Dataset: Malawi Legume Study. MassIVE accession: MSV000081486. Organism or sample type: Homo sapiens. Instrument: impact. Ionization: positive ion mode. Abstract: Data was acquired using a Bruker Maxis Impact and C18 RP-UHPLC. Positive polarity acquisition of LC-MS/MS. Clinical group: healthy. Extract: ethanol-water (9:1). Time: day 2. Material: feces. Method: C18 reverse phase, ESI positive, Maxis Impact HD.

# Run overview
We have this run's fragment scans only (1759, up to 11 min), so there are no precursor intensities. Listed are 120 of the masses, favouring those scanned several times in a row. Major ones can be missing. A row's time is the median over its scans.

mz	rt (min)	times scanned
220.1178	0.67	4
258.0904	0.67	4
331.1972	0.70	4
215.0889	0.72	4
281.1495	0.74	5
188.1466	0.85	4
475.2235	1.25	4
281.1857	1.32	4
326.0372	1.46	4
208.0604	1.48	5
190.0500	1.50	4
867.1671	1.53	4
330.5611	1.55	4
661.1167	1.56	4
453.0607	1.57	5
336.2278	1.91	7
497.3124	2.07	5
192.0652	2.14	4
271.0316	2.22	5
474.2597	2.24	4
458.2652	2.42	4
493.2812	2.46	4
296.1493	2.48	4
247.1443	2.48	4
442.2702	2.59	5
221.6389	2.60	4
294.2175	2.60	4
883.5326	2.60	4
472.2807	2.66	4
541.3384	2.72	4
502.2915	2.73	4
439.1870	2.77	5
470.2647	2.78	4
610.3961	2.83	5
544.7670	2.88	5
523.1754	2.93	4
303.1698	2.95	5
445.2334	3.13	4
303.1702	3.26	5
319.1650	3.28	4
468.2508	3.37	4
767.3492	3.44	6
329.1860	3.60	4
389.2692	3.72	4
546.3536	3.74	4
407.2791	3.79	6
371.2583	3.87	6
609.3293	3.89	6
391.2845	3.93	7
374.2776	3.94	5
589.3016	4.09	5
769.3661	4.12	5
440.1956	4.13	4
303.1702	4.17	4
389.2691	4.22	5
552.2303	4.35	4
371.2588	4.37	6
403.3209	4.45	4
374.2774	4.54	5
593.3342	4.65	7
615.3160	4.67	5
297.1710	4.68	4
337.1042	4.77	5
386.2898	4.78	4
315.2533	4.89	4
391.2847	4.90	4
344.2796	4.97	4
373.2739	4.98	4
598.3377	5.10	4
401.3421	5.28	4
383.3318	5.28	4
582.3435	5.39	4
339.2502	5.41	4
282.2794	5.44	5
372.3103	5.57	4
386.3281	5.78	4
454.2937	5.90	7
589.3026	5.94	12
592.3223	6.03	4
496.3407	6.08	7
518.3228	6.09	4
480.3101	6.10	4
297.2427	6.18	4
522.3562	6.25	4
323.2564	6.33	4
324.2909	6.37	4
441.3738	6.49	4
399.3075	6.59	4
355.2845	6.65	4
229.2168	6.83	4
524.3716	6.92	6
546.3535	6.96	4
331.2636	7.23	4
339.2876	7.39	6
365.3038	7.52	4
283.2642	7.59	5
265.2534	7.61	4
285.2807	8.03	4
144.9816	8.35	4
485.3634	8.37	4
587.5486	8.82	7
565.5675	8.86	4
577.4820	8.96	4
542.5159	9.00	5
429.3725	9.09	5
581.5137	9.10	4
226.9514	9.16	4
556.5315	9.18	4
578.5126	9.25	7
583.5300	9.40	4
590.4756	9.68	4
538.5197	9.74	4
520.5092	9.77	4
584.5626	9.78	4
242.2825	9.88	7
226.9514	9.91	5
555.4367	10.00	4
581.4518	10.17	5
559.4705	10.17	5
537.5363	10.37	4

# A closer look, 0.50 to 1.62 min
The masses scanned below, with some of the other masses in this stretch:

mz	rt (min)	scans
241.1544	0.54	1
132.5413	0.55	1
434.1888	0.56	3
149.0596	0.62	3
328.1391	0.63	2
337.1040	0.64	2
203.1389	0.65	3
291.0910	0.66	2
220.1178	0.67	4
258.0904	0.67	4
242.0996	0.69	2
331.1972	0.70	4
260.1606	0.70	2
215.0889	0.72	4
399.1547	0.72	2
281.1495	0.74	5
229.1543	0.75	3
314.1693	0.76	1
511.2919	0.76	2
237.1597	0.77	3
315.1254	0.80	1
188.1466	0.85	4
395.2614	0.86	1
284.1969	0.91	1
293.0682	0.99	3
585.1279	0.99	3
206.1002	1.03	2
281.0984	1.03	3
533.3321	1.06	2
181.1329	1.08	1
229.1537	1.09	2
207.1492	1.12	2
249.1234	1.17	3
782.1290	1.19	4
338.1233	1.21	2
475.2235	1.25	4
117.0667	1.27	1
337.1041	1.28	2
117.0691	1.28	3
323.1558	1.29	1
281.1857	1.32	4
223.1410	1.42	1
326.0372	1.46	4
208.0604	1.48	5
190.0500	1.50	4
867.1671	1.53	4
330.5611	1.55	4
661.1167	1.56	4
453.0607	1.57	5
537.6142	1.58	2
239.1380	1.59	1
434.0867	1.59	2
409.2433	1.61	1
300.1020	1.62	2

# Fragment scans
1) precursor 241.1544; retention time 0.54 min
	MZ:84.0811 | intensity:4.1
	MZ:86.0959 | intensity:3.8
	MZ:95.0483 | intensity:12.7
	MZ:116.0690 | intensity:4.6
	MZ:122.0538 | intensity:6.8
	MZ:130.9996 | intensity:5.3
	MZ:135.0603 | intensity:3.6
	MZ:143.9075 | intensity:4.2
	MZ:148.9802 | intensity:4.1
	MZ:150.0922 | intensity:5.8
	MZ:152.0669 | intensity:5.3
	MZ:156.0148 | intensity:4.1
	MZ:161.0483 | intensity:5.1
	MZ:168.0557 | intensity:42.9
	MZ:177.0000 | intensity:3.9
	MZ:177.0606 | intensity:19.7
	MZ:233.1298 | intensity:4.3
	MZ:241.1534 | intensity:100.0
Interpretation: Tentative composition C12H21N2O3+. This spectrum alone may not be enough to confirm it.

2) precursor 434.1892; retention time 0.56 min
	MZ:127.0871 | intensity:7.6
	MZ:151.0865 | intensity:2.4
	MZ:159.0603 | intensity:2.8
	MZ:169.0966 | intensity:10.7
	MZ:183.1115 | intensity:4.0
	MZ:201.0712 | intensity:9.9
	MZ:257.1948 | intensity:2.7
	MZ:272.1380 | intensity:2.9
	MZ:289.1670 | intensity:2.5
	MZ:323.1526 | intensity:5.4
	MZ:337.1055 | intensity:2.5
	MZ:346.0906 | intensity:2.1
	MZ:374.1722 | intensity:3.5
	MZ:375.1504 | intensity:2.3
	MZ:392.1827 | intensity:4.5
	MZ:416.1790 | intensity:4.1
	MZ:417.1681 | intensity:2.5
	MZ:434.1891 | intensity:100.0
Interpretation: Ion C17H32N5O4S2+, likely [M+H]+ of C17H31N5O4S2; structure open. A better scan would help confirm this. (p = 0.78).
Annotated peaks:
434.1891 precursor
416.1790 C17H30N5O3S2+
375.1504 C15H27N4O3S2+
346.0906 C13H20N3O4S2+
337.1055 C16H21N2O2S2+
323.1526 C15H23N4O2S+
169.0966 C8H13N2O2+
151.0865 C8H11N2O+
127.0871 C6H11N2O+

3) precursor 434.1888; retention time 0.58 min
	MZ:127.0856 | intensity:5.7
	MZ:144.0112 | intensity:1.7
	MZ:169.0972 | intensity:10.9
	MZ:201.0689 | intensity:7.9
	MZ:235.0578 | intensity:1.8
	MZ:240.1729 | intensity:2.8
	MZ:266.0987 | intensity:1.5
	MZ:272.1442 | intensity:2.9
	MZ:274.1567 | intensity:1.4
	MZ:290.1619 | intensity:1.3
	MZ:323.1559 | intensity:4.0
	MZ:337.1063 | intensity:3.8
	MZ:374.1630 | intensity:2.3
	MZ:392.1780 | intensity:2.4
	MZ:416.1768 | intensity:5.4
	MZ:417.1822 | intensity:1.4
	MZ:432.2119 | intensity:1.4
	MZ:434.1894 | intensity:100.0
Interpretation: Ion C17H32N5O4S2+, likely [M+H]+ of C17H31N5O4S2; structure open. A better scan would help confirm this. (p = 0.74).
Annotated peaks:
434.1894 precursor
416.1768 C17H30N5O3S2+
392.1780 C15H30N5O3S2+
323.1559 C12H27N4O2S2+
274.1567 C12H24N3O2S+
266.0987 C9H20N3O2S2+
169.0972 C8H13N2O2+
144.0112 C5H6NO2S+
127.0856 C6H11N2O+

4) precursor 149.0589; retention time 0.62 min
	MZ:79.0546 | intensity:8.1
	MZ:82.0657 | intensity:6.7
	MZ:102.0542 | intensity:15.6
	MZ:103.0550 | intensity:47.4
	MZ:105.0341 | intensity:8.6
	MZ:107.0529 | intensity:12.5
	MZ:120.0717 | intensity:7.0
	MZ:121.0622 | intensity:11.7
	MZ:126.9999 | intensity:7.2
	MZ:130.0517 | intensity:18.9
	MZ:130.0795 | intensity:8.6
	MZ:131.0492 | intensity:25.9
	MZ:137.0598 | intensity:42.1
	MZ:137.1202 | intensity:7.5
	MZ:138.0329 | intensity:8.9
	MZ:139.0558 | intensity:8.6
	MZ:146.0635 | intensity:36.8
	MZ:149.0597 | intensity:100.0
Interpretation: Ion C9H9O2+, likely [M+H]+ of C9H8O2; structure open.

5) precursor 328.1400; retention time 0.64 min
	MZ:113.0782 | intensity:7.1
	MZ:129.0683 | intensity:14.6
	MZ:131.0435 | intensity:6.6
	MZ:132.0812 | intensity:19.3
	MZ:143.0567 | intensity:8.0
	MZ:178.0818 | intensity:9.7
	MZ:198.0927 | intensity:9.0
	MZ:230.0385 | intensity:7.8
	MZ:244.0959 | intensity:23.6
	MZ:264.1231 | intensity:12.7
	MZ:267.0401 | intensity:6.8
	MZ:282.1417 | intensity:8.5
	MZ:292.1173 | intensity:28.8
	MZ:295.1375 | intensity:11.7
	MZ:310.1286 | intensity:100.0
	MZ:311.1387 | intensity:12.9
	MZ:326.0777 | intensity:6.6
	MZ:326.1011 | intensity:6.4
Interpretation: Ion C15H22NO7+, likely [M+H]+ of C15H21NO7; structure open. (p = 0.79).
Annotated peaks:
310.1286 C15H20NO6+
292.1173 C15H18NO5+
264.1231 C14H18NO4+
244.0959 C14H14NO3+
132.0812 C9H10N+

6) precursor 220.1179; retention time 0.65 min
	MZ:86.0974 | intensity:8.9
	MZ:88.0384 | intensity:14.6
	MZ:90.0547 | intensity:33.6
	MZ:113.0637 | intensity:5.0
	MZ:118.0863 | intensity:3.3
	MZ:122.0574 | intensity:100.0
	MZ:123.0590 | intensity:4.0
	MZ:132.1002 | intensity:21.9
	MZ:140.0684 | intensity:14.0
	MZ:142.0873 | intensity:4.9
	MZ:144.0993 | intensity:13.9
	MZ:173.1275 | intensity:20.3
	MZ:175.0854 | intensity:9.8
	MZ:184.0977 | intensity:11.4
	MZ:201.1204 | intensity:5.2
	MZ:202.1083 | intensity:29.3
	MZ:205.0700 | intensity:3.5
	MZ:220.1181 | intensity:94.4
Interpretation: [M+H]+ of C9H17NO5, probably pantothenic acid, CC(C)(CO)C(O)C(=O)NCCC(=O)O. (p = 0.86). Class: Organooxygen compounds.
Chance of each structure for C9H17NO5 [M+H]+:
pantothenic acid, CC(C)(CO)C(O)C(=O)NCCC(=O)O 0.86
other 0.14
Annotated peaks:
220.1181 precursor
202.1083 C9H16NO4+
184.0977 C9H14NO3+
90.0547 C3H8NO2+
88.0384 C3H6NO2+
86.0974 C5H12N+

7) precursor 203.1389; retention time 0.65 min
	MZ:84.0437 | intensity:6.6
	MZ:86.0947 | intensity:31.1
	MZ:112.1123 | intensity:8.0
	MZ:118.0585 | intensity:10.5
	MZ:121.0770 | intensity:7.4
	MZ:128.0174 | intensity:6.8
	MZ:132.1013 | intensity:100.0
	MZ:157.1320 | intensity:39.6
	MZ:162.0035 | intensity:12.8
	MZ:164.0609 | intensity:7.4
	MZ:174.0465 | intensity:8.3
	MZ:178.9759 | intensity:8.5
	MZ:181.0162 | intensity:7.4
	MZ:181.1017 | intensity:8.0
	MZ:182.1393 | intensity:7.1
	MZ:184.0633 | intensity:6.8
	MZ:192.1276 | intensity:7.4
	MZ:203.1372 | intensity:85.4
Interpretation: Small ions: 112.1123 C7H14N+, 84.0437 C4H6NO+. No formula scored well. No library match.

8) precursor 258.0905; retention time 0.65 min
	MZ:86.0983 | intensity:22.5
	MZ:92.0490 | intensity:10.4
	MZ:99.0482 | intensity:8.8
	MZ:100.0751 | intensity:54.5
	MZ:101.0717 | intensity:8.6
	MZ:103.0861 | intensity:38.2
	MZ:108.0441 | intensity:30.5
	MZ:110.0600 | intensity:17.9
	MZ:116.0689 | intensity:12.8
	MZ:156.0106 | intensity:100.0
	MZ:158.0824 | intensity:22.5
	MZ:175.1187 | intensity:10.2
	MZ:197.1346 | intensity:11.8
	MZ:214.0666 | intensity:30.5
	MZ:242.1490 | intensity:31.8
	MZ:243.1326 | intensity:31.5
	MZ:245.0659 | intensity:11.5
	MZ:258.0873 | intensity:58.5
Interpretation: Small ions: 103.0861 C4H11N2O+, 101.0717 C4H9N2O+, 92.0490 C6H6N+. Formula candidates: C10H16N3O3S+ 0.18. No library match.

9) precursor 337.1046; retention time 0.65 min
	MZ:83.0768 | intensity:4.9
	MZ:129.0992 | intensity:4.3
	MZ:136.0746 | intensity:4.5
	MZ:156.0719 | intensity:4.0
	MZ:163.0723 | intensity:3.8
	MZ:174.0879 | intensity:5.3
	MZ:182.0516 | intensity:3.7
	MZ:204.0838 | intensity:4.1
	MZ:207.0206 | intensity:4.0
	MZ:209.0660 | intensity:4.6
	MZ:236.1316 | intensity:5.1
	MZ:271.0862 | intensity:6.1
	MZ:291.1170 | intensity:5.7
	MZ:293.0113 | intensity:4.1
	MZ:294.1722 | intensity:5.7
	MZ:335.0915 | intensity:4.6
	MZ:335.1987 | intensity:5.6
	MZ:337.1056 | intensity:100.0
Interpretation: Tentative composition C18H18NaO5+. This ion alone may not settle the call.

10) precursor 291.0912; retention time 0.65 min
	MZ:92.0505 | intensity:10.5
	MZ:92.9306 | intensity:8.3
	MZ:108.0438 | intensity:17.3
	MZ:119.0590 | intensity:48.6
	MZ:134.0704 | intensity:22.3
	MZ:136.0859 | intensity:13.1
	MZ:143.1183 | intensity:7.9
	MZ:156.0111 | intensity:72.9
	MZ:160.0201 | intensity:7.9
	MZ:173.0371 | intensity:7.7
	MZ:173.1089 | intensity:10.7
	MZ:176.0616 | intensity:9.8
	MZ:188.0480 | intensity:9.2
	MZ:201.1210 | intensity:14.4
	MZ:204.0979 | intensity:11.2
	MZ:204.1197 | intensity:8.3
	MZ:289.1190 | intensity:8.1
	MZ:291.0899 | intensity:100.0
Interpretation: Small ions: 134.0704 C7H8N3+. No formula scored well. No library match.

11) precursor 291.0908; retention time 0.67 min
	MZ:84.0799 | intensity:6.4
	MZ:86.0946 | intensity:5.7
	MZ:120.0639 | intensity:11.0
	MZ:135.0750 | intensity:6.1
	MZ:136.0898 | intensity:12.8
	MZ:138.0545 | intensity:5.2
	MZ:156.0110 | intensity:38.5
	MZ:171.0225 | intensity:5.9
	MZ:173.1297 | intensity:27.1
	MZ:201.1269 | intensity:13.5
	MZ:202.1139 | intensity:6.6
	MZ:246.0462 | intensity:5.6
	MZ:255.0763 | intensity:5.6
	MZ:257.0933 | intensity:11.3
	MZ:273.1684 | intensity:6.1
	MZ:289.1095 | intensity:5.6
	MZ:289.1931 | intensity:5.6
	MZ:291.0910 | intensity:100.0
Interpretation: Small ions: 84.0799 C5H10N+. No formula scored well. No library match.

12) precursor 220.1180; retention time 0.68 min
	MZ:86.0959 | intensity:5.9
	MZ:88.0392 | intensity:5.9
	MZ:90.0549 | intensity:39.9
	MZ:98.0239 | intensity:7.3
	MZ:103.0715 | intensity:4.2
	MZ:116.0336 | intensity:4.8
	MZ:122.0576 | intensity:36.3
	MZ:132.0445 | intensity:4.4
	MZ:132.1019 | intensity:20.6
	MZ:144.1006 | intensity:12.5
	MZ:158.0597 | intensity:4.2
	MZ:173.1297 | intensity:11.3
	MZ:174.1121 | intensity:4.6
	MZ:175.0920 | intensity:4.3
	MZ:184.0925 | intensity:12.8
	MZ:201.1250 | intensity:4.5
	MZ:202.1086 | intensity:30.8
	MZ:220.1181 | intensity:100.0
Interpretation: [M+H]+ of C9H17NO5, probably pantothenic acid, CC(C)(CO)C(O)C(=O)NCCC(=O)O. (p = 0.82).
Chance of each structure for C9H17NO5 [M+H]+:
pantothenic acid, CC(C)(CO)C(O)C(=O)NCCC(=O)O 0.82
other 0.18
Annotated peaks:
220.1181 precursor
202.1086 C9H16NO4+
174.1121 C8H16NO3+
132.1019 C6H14NO2+
132.0445 C8H6NO+
116.0336 C4H6NO3+ (piece *C(=O)NCCC(=O)O)
98.0239 C4H4NO2+
90.0549 C3H8NO2+
88.0392 C3H6NO2+
86.0959 C5H12N+

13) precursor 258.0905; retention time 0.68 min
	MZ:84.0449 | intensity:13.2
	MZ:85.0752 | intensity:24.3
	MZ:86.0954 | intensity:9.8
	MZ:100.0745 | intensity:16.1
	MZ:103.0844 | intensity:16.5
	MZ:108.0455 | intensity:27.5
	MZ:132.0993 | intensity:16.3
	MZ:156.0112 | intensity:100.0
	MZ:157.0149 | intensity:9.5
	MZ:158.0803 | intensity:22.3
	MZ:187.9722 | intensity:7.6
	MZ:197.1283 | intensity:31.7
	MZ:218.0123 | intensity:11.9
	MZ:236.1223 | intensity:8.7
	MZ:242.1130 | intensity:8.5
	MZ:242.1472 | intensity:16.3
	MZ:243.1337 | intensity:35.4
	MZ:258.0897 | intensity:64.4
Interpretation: Tentative composition C10H16N3O3S+. A better scan would help confirm this.

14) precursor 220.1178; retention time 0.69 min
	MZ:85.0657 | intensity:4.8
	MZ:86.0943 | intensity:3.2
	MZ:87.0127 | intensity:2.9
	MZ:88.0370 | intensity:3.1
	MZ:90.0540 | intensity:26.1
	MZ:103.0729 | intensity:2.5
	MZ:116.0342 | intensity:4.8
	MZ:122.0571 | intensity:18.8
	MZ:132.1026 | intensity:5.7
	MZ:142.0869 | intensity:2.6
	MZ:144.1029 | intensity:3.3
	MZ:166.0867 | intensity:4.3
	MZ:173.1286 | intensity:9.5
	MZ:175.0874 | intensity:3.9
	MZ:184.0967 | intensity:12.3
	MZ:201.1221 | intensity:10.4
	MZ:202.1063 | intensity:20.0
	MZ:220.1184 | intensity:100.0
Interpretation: [M+H]+ of C9H17NO5; best candidate, uncertain: pantothenic acid, CC(C)(CO)C(O)C(=O)NCCC(=O)O. (p = 0.56).
Chance of each structure for C9H17NO5 [M+H]+:
pantothenic acid, CC(C)(CO)C(O)C(=O)NCCC(=O)O 0.56
other 0.44
Annotated peaks:
220.1184 precursor
202.1063 C9H16NO4+
184.0967 C9H14NO3+
166.0867 C9H12NO2+
142.0869 C7H12NO2+
132.1026 C6H14NO2+
116.0342 C4H6NO3+
90.0540 C3H8NO2+
85.0657 C5H9O+

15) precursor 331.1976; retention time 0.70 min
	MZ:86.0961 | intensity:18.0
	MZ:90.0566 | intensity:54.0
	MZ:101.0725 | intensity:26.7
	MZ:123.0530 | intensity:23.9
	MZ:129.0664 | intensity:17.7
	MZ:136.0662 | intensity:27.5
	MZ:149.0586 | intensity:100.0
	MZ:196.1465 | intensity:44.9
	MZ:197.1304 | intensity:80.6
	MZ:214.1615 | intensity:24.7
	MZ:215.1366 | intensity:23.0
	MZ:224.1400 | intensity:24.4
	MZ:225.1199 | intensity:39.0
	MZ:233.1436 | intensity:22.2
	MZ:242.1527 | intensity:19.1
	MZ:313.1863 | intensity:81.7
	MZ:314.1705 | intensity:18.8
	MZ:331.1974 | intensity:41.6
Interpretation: Tentative composition C14H27N4O5+. (p = 0.80).
Chance of each structure for C14H26N4O5 [M+H]+:
Gln-Leu-Ala, CC(C)CC(NC(=O)C(N)CCC(N)=O)C(=O)NC(C)C(=O)O 0.12
Ile-Gln-Ala, CCC(C)C(N)C(=O)NC(CCC(N)=O)C(=O)NC(C)C(=O)O 0.07
Gln-Ile-Ala, CCC(C)C(NC(=O)C(N)CCC(N)=O)C(=O)NC(C)C(=O)O 0.04
other 0.77
Annotated peaks:
331.1974 precursor
314.1705 C14H24N3O5+
313.1863 C14H25N4O4+
225.1199 C6H17N4O5+
224.1400 C11H18N3O2+
129.0664 C5H9N2O2+
86.0961 C5H12N+

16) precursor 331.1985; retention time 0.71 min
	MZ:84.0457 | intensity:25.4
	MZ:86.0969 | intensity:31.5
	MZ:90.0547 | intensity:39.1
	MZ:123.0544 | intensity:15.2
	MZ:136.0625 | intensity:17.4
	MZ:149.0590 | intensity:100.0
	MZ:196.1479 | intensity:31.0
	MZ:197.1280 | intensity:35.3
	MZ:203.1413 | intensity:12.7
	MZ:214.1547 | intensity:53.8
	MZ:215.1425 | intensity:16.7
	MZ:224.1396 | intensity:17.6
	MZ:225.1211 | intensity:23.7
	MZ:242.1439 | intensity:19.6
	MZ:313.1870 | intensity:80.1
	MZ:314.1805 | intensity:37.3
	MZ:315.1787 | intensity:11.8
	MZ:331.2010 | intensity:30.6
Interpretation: Ion C14H27N4O5+, likely [M+H]+ of C14H26N4O5; structure open. (p = 0.89).
Chance of each structure for C14H26N4O5 [M+H]+:
Gln-Leu-Ala, CC(C)CC(NC(=O)C(N)CCC(N)=O)C(=O)NC(C)C(=O)O 0.17
Gln-Ile-Ala, CCC(C)C(NC(=O)C(N)CCC(N)=O)C(=O)NC(C)C(=O)O 0.07
other 0.76
Annotated peaks:
331.2010 precursor
315.1787 C14H25N3O5+•
313.1870 C14H25N4O4+
224.1396 C11H18N3O2+
215.1425 C13H17N3+•
214.1547 C10H20N3O2+
203.1413 C12H17N3+•
197.1280 C10H17N2O2+
149.0590 C9H9O2+
136.0625 C7H8N2O+•
123.0544 C6H7N2O+
90.0547 C3H8NO2+
86.0969 C5H12N+

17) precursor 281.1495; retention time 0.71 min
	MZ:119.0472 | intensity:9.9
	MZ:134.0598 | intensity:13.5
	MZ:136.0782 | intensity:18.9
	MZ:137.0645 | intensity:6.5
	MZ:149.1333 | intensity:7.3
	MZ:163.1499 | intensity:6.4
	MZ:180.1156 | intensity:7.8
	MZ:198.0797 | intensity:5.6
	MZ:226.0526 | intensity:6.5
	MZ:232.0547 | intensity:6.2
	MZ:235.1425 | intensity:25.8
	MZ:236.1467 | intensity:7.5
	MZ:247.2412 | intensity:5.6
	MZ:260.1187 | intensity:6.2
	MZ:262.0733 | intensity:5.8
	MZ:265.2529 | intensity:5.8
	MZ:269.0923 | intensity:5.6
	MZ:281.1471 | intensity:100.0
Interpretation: Neutral losses: CH2O2 to 235.1425. Small ions: 149.1333 C11H17+. No formula scored well. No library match.

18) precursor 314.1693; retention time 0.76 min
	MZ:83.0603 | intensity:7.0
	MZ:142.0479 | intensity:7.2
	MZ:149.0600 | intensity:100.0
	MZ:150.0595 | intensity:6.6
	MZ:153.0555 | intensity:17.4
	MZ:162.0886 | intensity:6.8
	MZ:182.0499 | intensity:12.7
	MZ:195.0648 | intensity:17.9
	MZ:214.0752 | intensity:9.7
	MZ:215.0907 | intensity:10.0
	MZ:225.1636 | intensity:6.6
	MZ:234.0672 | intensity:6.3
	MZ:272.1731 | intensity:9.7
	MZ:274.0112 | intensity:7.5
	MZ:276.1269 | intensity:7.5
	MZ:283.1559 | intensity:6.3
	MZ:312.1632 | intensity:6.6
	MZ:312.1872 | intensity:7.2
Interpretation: Small ions: 83.0603 C4H7N2+. No formula scored well. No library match.

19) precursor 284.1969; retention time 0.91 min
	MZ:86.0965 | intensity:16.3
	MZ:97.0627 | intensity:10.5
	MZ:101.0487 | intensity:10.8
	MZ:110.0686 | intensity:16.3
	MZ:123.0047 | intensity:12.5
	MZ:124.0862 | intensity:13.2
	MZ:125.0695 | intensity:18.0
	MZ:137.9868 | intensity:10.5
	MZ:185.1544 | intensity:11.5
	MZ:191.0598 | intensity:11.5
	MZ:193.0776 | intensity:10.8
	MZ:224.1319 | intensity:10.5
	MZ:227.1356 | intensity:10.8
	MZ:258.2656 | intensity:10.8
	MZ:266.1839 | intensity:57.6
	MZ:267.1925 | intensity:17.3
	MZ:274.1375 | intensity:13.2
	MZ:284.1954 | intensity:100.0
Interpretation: Tentative composition C14H26N3O3+. A better scan would help confirm this.

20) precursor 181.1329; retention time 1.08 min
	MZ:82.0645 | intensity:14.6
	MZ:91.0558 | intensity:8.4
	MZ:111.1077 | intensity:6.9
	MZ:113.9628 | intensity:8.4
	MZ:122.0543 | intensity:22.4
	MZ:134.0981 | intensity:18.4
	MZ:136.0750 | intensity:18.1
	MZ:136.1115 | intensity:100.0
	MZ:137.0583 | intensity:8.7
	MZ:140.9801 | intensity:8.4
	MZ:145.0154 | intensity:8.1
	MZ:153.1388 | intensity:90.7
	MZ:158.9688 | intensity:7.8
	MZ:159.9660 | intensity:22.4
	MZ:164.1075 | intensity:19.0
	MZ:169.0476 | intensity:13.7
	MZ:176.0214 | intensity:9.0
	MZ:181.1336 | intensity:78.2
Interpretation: Ion C10H17N2O+, likely [M+H]+ of C10H16N2O; structure open. (p = 0.76).
Annotated peaks:
181.1336 precursor
164.1075 C10H14NO+
153.1388 C9H17N2+
136.1115 C9H14N+
136.0750 C8H10NO+
82.0645 C5H8N+

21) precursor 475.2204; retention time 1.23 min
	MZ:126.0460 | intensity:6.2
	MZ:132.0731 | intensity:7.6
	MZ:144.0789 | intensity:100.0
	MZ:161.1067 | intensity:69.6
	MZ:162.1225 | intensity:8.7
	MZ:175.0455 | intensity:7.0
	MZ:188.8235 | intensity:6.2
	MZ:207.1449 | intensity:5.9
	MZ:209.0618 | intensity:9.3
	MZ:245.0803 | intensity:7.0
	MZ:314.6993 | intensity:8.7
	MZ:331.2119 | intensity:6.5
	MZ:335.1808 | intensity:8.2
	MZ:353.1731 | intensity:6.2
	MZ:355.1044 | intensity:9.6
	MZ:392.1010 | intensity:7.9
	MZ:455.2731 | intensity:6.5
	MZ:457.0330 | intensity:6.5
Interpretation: Small ions: 162.1225 C6H16N3O2+, 161.1067 C10H13N2+. No formula scored well. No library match.

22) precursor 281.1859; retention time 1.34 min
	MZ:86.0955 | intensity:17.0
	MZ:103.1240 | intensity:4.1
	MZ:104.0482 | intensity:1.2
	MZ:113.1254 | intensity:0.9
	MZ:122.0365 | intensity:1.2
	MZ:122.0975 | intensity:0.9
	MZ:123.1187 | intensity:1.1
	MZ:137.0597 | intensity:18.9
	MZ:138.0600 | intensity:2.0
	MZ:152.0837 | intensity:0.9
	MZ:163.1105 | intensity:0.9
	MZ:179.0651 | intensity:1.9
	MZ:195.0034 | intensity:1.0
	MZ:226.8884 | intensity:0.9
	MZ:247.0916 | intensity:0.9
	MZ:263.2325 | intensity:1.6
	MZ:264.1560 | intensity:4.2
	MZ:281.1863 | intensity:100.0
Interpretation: Ion C15H25N2O3+, likely [M+H]+ of C15H24N2O3; structure open. (p = 0.95).
Annotated peaks:
281.1863 precursor
163.1105 C11H15O+
137.0597 C8H9O2+
86.0955 C5H12N+

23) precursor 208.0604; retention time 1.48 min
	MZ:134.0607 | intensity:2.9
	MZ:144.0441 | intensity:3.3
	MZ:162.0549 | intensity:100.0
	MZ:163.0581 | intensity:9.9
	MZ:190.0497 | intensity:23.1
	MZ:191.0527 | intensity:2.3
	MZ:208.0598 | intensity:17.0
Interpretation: The ion is C10H10NO4+. (p = 1.00).
Annotated peaks:
208.0598 precursor
190.0497 C10H8NO3+
162.0549 C9H8NO2+

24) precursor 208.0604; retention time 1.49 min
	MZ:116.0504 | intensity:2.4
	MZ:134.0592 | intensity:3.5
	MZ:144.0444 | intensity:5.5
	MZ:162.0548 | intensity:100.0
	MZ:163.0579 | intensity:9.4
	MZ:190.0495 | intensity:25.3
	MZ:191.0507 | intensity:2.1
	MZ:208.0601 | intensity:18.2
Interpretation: The ion is C10H10NO4+. (p = 1.00).
Annotated peaks:
208.0601 precursor
190.0495 C10H8NO3+
162.0548 C9H8NO2+
144.0444 C9H6NO+

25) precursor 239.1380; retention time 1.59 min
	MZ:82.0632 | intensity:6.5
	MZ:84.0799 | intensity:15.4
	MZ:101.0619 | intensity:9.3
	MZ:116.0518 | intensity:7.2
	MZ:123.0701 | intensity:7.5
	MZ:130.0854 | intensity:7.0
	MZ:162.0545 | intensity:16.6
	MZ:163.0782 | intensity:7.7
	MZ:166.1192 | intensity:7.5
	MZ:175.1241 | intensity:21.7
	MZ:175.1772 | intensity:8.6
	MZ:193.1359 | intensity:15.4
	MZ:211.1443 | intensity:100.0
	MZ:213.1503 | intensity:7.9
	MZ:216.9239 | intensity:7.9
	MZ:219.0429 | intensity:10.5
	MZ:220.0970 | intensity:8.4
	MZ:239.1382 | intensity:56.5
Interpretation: Tentative composition C12H19N2O3+. (p = 0.77). Class: Carboxylic acids and derivatives. A better scan would help confirm this.
Chance of each structure for C12H18N2O3 [M+H]+:
2-amino-6-(2-formyl-5-methylpyrrol-1-yl)hexanoic acid, Cc1ccc(C=O)n1CCCCC(N)C(=O)O (in silico) 0.14
other 0.86
Annotated peaks:
239.1382 precursor
211.1443 C11H19N2O2+
162.0545 C9H8NO2+
130.0854 C6H12NO2+
84.0799 C5H10N+

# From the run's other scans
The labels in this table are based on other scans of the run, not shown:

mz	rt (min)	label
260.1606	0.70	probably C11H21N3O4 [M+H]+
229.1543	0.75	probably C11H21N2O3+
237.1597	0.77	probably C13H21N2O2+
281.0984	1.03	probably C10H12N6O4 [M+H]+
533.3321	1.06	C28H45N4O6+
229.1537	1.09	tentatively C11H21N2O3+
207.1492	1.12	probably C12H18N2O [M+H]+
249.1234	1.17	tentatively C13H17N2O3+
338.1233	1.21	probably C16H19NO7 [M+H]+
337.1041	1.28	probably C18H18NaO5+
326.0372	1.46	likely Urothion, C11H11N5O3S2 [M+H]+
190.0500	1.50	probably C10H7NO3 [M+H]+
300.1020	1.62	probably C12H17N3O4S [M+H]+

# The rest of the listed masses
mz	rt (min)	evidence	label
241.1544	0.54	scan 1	tentatively C12H21N2O3+
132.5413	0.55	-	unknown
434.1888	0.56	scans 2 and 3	probably C17H31N5O4S2 [M+H]+
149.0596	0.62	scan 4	probably C9H8O2 [M+H]+
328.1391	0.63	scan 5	probably C15H21NO7 [M+H]+
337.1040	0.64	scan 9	tentatively C18H18NaO5+
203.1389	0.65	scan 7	unknown
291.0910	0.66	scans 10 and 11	unknown
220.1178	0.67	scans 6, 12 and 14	likely pantothenic acid, C9H17NO5 [M+H]+
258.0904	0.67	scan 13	tentatively C10H16N3O3S+
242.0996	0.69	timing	probably [M+Na]+ of the molecule that gives 220.1178 (likely pantothenic acid)
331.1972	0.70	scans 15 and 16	probably C14H26N4O5 [M+H]+
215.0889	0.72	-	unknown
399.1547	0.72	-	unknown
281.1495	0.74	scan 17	unknown
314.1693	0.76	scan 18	unknown
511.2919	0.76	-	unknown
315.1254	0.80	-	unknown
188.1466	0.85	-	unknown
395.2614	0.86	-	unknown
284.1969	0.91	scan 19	tentatively C14H26N3O3+
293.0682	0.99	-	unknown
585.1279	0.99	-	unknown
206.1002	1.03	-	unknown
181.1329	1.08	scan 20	probably C10H16N2O [M+H]+
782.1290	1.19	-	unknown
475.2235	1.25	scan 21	unknown
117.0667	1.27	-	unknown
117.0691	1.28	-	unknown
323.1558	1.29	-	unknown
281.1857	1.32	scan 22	probably C15H24N2O3 [M+H]+
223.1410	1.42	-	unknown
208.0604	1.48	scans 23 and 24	C10H10NO4+
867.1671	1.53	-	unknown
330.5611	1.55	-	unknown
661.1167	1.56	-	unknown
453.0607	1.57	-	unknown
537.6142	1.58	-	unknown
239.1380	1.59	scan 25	tentatively C12H19N2O3+
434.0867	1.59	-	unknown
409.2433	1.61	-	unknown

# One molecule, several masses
- At 0.67 min, 2 masses probably come from one molecule, likely pantothenic acid (C9H17NO5): 220.1178 [M+H]+ and 242.0996 [M+Na]+.